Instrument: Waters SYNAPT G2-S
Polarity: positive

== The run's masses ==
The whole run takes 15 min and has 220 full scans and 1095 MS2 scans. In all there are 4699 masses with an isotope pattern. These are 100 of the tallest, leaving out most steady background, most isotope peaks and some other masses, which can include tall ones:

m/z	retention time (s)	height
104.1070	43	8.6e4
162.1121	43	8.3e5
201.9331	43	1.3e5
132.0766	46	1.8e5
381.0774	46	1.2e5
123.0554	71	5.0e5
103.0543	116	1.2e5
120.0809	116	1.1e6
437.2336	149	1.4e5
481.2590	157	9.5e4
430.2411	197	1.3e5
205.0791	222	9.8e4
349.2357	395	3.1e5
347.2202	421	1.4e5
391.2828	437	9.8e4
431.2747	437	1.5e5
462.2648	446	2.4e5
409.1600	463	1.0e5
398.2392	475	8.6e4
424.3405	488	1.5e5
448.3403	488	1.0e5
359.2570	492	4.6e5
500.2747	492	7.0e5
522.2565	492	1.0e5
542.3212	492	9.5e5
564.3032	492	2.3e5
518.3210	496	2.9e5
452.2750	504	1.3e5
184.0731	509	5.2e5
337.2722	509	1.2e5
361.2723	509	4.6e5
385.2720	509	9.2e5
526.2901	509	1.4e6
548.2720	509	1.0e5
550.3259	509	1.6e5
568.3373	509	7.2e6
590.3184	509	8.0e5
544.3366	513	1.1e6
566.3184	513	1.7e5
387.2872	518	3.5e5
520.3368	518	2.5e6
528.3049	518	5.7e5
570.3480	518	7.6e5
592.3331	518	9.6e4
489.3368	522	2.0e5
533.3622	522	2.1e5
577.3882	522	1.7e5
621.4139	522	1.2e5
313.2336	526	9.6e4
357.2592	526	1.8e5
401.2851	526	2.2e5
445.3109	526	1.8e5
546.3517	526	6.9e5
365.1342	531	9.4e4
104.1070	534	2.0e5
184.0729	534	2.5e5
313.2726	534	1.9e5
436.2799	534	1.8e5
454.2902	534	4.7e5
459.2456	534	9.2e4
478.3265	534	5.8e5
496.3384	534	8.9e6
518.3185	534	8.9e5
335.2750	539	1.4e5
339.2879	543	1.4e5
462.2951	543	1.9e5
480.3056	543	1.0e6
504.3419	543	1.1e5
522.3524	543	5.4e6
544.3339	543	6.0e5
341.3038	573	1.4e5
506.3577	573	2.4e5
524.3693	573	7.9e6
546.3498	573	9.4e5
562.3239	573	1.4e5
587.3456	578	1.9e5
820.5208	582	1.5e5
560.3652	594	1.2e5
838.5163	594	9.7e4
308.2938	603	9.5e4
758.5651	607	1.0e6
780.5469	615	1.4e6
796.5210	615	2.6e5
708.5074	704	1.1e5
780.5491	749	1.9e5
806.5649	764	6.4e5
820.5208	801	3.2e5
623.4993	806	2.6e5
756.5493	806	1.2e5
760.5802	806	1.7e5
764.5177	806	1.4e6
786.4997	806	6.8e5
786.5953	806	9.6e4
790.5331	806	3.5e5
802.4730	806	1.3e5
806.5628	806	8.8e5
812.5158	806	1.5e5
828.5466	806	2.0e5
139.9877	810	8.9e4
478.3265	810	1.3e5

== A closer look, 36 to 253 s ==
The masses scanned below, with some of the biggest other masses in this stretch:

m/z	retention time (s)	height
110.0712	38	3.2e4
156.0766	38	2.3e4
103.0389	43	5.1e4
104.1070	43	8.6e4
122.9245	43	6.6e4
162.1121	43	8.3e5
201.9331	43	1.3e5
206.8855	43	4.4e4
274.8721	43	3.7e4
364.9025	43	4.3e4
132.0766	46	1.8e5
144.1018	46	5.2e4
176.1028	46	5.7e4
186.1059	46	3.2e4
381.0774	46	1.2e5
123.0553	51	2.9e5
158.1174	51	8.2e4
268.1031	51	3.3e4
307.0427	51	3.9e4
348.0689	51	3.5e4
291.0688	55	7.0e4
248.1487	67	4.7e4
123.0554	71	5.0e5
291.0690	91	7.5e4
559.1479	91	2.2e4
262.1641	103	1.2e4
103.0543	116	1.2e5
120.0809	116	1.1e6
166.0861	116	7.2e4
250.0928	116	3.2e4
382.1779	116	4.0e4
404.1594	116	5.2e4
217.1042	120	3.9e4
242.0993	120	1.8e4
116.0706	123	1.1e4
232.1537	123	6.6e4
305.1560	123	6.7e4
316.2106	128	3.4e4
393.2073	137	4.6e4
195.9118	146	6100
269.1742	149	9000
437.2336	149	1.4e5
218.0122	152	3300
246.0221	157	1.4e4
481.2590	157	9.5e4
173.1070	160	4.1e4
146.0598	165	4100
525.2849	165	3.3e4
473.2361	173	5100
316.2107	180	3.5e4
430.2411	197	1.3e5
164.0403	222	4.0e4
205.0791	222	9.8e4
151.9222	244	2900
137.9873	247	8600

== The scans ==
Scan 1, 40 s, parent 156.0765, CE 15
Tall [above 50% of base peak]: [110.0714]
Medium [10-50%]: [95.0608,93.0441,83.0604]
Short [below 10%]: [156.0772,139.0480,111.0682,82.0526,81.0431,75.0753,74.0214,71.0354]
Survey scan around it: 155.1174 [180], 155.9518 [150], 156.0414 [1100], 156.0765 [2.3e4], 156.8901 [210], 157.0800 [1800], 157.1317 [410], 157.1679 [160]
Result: [M+H]+ of histidine (C6H9N3O2); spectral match. NC(Cc1cnc[nH]1)C(=O)O.
Peak assignments: 83.0604: C4H7N2+ (*Cc1cnc[nH]1); 93.0441: C5H5N2+ (CH5NO2 lost); 95.0608: C5H7N2+ (CH3NO2 lost); 110.0714: C5H8N3+ histidine immonium; 156.0772: precursor

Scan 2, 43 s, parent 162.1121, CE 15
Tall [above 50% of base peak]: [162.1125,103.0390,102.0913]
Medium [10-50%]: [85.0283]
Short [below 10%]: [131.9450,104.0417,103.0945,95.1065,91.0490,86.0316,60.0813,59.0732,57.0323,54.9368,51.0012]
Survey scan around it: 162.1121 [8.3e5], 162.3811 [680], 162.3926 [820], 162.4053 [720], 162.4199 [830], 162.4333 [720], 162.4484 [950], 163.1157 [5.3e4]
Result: Ion formula C7H16NO3+; adduct and structure open. (p = 1.00).
Peak assignments: 60.0813: C3H10N+; 85.0283: C4H5O2+; 102.0913: C5H12NO+ (C2H4O2 lost); 103.0390: C4H7O3+ (C3H9N lost); 162.1125: precursor

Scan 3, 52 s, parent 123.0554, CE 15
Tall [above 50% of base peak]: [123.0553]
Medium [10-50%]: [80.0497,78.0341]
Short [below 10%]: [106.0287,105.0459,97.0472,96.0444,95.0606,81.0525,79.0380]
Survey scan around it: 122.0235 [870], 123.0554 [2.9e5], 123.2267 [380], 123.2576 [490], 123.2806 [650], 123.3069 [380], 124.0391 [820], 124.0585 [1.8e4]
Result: Nicotinamide, NC(=O)c1cccnc1; C6H6N2O, [M+H]+. No standard was run. (p = 0.91). Class: Pyridines and derivatives.
Peak assignments: 78.0341: C5H4N+ (CH3NO lost); 80.0497: C5H6N+ (HNCO lost); 96.0444: C5H6NO+ (HCN lost); 106.0287: C6H4NO+ (NH3 lost); 123.0553: precursor
Possible structures for C6H6N2O [M+H]+ (probability): Nicotinamide, NC(=O)c1cccnc1 (0.91); none of these (0.09)

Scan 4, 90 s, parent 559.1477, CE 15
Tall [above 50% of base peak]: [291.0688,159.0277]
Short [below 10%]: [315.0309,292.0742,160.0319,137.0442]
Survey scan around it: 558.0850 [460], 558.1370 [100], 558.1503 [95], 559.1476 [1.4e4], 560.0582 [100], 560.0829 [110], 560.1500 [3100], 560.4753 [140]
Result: Ion formula C20H24N8NaO10+; adduct and structure open. (p = 0.99).
Peak assignments: 159.0277: C5H4N4NaO+

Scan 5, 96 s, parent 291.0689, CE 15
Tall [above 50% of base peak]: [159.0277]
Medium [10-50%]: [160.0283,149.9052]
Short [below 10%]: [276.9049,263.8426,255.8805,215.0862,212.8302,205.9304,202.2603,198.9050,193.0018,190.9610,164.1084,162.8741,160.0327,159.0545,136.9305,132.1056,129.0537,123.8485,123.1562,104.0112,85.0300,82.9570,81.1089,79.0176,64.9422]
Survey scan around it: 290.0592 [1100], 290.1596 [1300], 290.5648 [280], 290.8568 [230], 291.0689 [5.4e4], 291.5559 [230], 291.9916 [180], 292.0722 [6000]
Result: Likely Inosine, O=c1nc[nH]c2c1ncn2C1OC(CO)C(O)C1O (C10H12N4O5, [M+Na]+). (p = 0.85). Class: Purine nucleosides. Another ion of the same compound would help confirm this.
Peak assignments: 79.0176: C5H3O+; 104.0112: C4H3NNaO+; 159.0277: C5H4N4NaO+

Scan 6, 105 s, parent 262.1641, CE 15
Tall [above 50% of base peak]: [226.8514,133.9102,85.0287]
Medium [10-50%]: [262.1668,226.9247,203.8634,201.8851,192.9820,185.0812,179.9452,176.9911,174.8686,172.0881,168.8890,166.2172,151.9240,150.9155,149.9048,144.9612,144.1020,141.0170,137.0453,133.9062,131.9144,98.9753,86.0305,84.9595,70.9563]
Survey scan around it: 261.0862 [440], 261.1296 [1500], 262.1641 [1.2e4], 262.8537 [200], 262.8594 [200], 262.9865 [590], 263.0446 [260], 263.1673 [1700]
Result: Level 3: CAR 5:0;O | C12H23NO5 | [M+H]+. Only the carbons, unsaturation and extra oxygens of the chain are known.
Peak assignments: 85.0287: C4H5O2+; 137.0453: C4H9O5+; 144.1020: C7H14NO2+; 172.0881: C12H12O+•; 185.0812: C9H13O4+; 262.1668: precursor

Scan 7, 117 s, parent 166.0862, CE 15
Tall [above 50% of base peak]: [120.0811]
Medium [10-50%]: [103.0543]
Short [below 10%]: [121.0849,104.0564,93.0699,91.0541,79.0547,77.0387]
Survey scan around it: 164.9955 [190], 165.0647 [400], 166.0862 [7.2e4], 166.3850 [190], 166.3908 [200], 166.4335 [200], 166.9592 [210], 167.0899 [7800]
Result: Neutral formula C9H11NO2 ([M+H]+); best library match Phenylalanine, SMILES OC(=O)C(N)Cc1ccccc1. Isomers are not excluded.
Peak assignments: 77.0387: C6H5+ phenyl; 79.0547: C6H7+ (*c1ccccc1); 91.0541: C7H7+ benzyl/tropylium; 93.0699: C7H9+ (*Cc1ccccc1); 103.0543: C8H7+ (CH5NO2 lost); 120.0811: C8H10N+ phenylalanine immonium

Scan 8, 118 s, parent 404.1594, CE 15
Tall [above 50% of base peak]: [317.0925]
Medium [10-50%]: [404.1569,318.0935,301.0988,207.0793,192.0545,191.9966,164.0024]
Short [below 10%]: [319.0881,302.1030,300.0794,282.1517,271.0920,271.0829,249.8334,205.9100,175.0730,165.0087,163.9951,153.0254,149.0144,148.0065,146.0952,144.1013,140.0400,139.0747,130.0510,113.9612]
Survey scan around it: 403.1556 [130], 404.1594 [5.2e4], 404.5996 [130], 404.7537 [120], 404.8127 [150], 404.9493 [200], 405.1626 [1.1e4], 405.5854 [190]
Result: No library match. Tentative formulas, best first: C18H27N3NaO4S+, score 0.10.

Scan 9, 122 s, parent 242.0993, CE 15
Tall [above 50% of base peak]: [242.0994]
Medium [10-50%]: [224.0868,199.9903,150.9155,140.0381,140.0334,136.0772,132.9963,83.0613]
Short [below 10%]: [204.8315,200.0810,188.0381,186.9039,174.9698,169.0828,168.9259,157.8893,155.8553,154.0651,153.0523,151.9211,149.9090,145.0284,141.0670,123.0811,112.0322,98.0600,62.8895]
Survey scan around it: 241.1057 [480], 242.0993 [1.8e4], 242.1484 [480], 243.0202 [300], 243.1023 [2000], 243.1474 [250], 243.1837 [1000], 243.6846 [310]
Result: Tentative composition C9H17NNaO5+. This spectrum alone may not be enough to confirm it.

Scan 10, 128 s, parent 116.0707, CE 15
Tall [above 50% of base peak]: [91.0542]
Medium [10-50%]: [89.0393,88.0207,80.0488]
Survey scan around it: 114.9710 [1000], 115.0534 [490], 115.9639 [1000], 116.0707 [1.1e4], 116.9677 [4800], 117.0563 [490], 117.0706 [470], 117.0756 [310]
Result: Tentative composition C5H10NO2+. Possibly formed in the source. Much of the strong signal is not assigned to this ion.

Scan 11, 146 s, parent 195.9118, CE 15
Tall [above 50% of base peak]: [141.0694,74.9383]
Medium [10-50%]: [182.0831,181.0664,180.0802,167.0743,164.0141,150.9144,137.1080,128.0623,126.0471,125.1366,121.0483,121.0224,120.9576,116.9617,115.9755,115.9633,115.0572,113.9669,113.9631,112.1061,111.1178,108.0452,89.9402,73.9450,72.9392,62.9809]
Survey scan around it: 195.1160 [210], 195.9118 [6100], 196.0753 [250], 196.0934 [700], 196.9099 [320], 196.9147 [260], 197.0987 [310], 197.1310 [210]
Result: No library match. No formula scored well.

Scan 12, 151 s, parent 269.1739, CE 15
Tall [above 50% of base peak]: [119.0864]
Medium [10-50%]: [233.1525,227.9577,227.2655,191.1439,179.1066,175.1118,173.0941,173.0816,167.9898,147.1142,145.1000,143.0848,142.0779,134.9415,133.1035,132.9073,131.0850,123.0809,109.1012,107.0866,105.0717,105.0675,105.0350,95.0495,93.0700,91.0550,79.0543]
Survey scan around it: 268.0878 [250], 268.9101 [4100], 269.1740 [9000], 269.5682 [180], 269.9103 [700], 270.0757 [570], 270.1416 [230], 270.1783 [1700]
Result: Tentative composition C15H25O4+. (p = 0.83).
Peak assignments: 79.0543: C6H7+; 91.0550: C7H7+; 93.0700: C7H9+; 95.0495: C6H7O+; 109.1012: C8H13+; 119.0864: C9H11+; 123.0809: C8H11O+; 131.0850: C10H11+; 142.0779: C11H10+•; 143.0848: C11H11+; 173.0816: C8H13O4+ (C7H12 lost); 175.1118: C12H15O+; 179.1066: C11H15O2+ (C4H10O2 lost); 191.1439: C13H19O+ (C2H6O3 lost); 233.1525: C15H21O2+ (2 H2O lost)

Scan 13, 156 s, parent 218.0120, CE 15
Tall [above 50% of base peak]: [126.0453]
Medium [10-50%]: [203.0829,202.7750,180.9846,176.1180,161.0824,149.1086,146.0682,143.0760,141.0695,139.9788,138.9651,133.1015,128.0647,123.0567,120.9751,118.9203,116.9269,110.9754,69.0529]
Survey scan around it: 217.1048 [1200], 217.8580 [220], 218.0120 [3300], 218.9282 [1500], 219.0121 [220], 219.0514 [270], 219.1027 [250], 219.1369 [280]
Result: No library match. No formula scored well.

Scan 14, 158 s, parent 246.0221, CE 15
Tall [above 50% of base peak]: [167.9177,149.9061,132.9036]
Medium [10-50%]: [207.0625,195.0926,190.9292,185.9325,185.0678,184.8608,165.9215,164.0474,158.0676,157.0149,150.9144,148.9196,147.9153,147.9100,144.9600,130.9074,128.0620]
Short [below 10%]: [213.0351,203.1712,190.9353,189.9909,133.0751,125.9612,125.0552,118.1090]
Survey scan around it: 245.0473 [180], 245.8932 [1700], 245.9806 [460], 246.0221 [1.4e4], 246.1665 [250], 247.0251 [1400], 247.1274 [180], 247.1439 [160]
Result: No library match. No formula scored well.

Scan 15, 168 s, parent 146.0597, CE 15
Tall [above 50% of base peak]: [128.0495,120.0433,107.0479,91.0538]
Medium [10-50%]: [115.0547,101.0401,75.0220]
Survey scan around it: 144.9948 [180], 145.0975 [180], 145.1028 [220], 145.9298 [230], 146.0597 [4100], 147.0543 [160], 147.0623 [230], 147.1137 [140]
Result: Ion formula C9H8NO+; adduct and structure open. (p = 0.96).
Peak assignments: 91.0538: C7H7+ (C2HNO lost); 128.0495: C9H6N+ (H2O lost)

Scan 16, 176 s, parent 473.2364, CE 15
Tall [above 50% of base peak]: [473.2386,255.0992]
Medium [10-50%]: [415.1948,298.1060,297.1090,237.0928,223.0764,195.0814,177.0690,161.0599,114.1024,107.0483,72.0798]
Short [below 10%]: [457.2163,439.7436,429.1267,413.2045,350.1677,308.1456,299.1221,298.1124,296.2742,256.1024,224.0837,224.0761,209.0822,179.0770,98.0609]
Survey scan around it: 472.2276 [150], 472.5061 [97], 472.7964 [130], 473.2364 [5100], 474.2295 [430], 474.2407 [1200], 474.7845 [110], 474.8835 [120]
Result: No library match. No formula scored well.

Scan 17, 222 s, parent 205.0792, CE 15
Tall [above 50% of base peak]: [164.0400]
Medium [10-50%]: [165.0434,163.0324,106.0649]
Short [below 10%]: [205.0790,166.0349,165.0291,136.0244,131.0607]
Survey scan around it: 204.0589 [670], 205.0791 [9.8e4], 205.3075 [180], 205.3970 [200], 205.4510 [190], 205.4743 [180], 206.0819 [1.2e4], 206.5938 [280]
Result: C11H13N2S+; most likely C11H12N2S as [M+H]+. No structure assigned. (p = 0.98).
Peak assignments: 106.0649: C7H8N+ (C4H5NS lost); 131.0607: C8H7N2+ (C3H6S lost); 163.0324: C8H7N2S+ (C3H6 lost); 164.0400: C8H8N2S+•; 205.0790: precursor
Possible structures for C11H12N2S [M+H]+ (probability): 6-methyl-2-prop-2-enylsulfanyl-1H-benzimidazole, C=CCSc1nc2ccc(C)cc2[nH]1 (0.38); 4-methyl-2-prop-2-enylsulfanyl-1H-benzimidazole, C=CCSc1nc2c(C)cccc2[nH]1 (0.04); none of these (0.58)

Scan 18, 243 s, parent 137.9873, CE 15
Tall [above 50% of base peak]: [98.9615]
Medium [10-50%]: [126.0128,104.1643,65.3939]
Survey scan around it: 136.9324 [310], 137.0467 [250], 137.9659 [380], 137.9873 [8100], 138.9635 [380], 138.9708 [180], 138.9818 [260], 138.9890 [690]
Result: Reads as inorganic or metal-containing ion. A better scan would help confirm this. (p = 0.78)

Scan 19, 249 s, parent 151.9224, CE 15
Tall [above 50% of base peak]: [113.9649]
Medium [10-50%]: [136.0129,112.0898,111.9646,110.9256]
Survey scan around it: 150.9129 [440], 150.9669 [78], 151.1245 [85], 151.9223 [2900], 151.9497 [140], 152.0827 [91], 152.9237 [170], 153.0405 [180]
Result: Reads as inorganic or metal-containing ion. A better scan would help confirm this. (p = 0.78)

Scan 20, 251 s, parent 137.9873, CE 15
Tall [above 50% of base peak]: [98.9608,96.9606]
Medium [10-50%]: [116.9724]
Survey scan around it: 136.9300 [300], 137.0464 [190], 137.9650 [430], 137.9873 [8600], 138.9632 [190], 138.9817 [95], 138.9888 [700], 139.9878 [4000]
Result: Reads as inorganic or metal-containing ion. (p = 0.80)

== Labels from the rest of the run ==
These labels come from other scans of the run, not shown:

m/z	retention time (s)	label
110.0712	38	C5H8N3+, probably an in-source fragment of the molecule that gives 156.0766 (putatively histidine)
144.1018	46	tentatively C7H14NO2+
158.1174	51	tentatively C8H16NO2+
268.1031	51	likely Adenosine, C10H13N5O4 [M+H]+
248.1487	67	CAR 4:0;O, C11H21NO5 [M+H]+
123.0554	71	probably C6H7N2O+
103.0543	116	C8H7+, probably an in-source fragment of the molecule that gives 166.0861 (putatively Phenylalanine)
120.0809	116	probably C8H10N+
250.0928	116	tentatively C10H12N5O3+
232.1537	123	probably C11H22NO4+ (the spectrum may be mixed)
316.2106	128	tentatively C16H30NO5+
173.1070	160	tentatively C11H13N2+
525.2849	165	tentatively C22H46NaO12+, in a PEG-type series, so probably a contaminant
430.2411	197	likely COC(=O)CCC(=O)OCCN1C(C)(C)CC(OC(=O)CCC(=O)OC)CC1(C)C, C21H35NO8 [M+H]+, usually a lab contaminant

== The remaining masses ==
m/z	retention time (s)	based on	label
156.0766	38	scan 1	putatively histidine, C6H9N3O2 [M+H]+
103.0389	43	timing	probably an in-source fragment of the molecule that gives 162.1121 (C7H16NO3+)
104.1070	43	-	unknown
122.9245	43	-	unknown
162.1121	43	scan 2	C7H16NO3+
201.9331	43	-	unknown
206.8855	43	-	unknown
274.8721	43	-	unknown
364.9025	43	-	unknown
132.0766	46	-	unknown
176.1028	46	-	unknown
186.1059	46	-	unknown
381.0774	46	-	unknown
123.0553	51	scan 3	Nicotinamide, C6H6N2O [M+H]+
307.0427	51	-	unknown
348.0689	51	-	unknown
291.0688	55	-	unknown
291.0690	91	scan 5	likely Inosine, C10H12N4O5 [M+Na]+
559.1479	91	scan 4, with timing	probably [2M+Na]+ of the molecule that gives 291.0690 (likely Inosine)
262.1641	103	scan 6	CAR 5:0;O, C12H23NO5 [M+H]+
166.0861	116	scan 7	putatively Phenylalanine, C9H11NO2 [M+H]+
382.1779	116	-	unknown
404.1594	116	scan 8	unknown
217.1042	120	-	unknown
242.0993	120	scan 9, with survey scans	probably an isotope peak of 240.1016, and not the ion that its scan alone suggests
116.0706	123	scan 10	tentatively C5H10NO2+ (the spectrum may be mixed)
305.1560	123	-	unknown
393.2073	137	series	probably an ethoxylated polymer, in a series with steps of C2H4O
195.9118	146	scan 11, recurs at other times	unknown (perhaps background, or a peak's tail)
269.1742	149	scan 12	tentatively C15H25O4+
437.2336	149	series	probably an ethoxylated polymer, in a series with steps of C2H4O
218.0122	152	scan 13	unknown
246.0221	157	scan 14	unknown
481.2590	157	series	probably an ethoxylated polymer, in a series with steps of C2H4O
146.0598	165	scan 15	C9H8NO+
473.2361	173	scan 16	unknown
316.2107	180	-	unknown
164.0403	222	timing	probably an in-source fragment of the molecule that gives 205.0791 (C11H12N2S)
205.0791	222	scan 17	probably C11H12N2S [M+H]+
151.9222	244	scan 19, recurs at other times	probably an inorganic or metal-containing ion (perhaps background, or a peak's tail)
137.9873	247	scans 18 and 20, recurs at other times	probably an inorganic or metal-containing ion (perhaps background, or a peak's tail)

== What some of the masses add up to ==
- At 38 s, 2 masses probably come from one molecule, putatively histidine (C6H9N3O2): 156.0766 [M+H]+ and 110.0712 fragment.
- At 91 s, 2 masses probably come from one molecule, likely Inosine (C10H12N4O5): 291.0690 [M+Na]+ and 559.1479 [2M+Na]+.
- At 116 s, 2 masses probably come from one molecule, putatively Phenylalanine (C9H11NO2): 166.0861 [M+H]+ and 103.0543 fragment.
- At 222 s, 2 masses probably come from one molecule, C11H12N2S: 205.0791 [M+H]+ and 164.0403 fragment.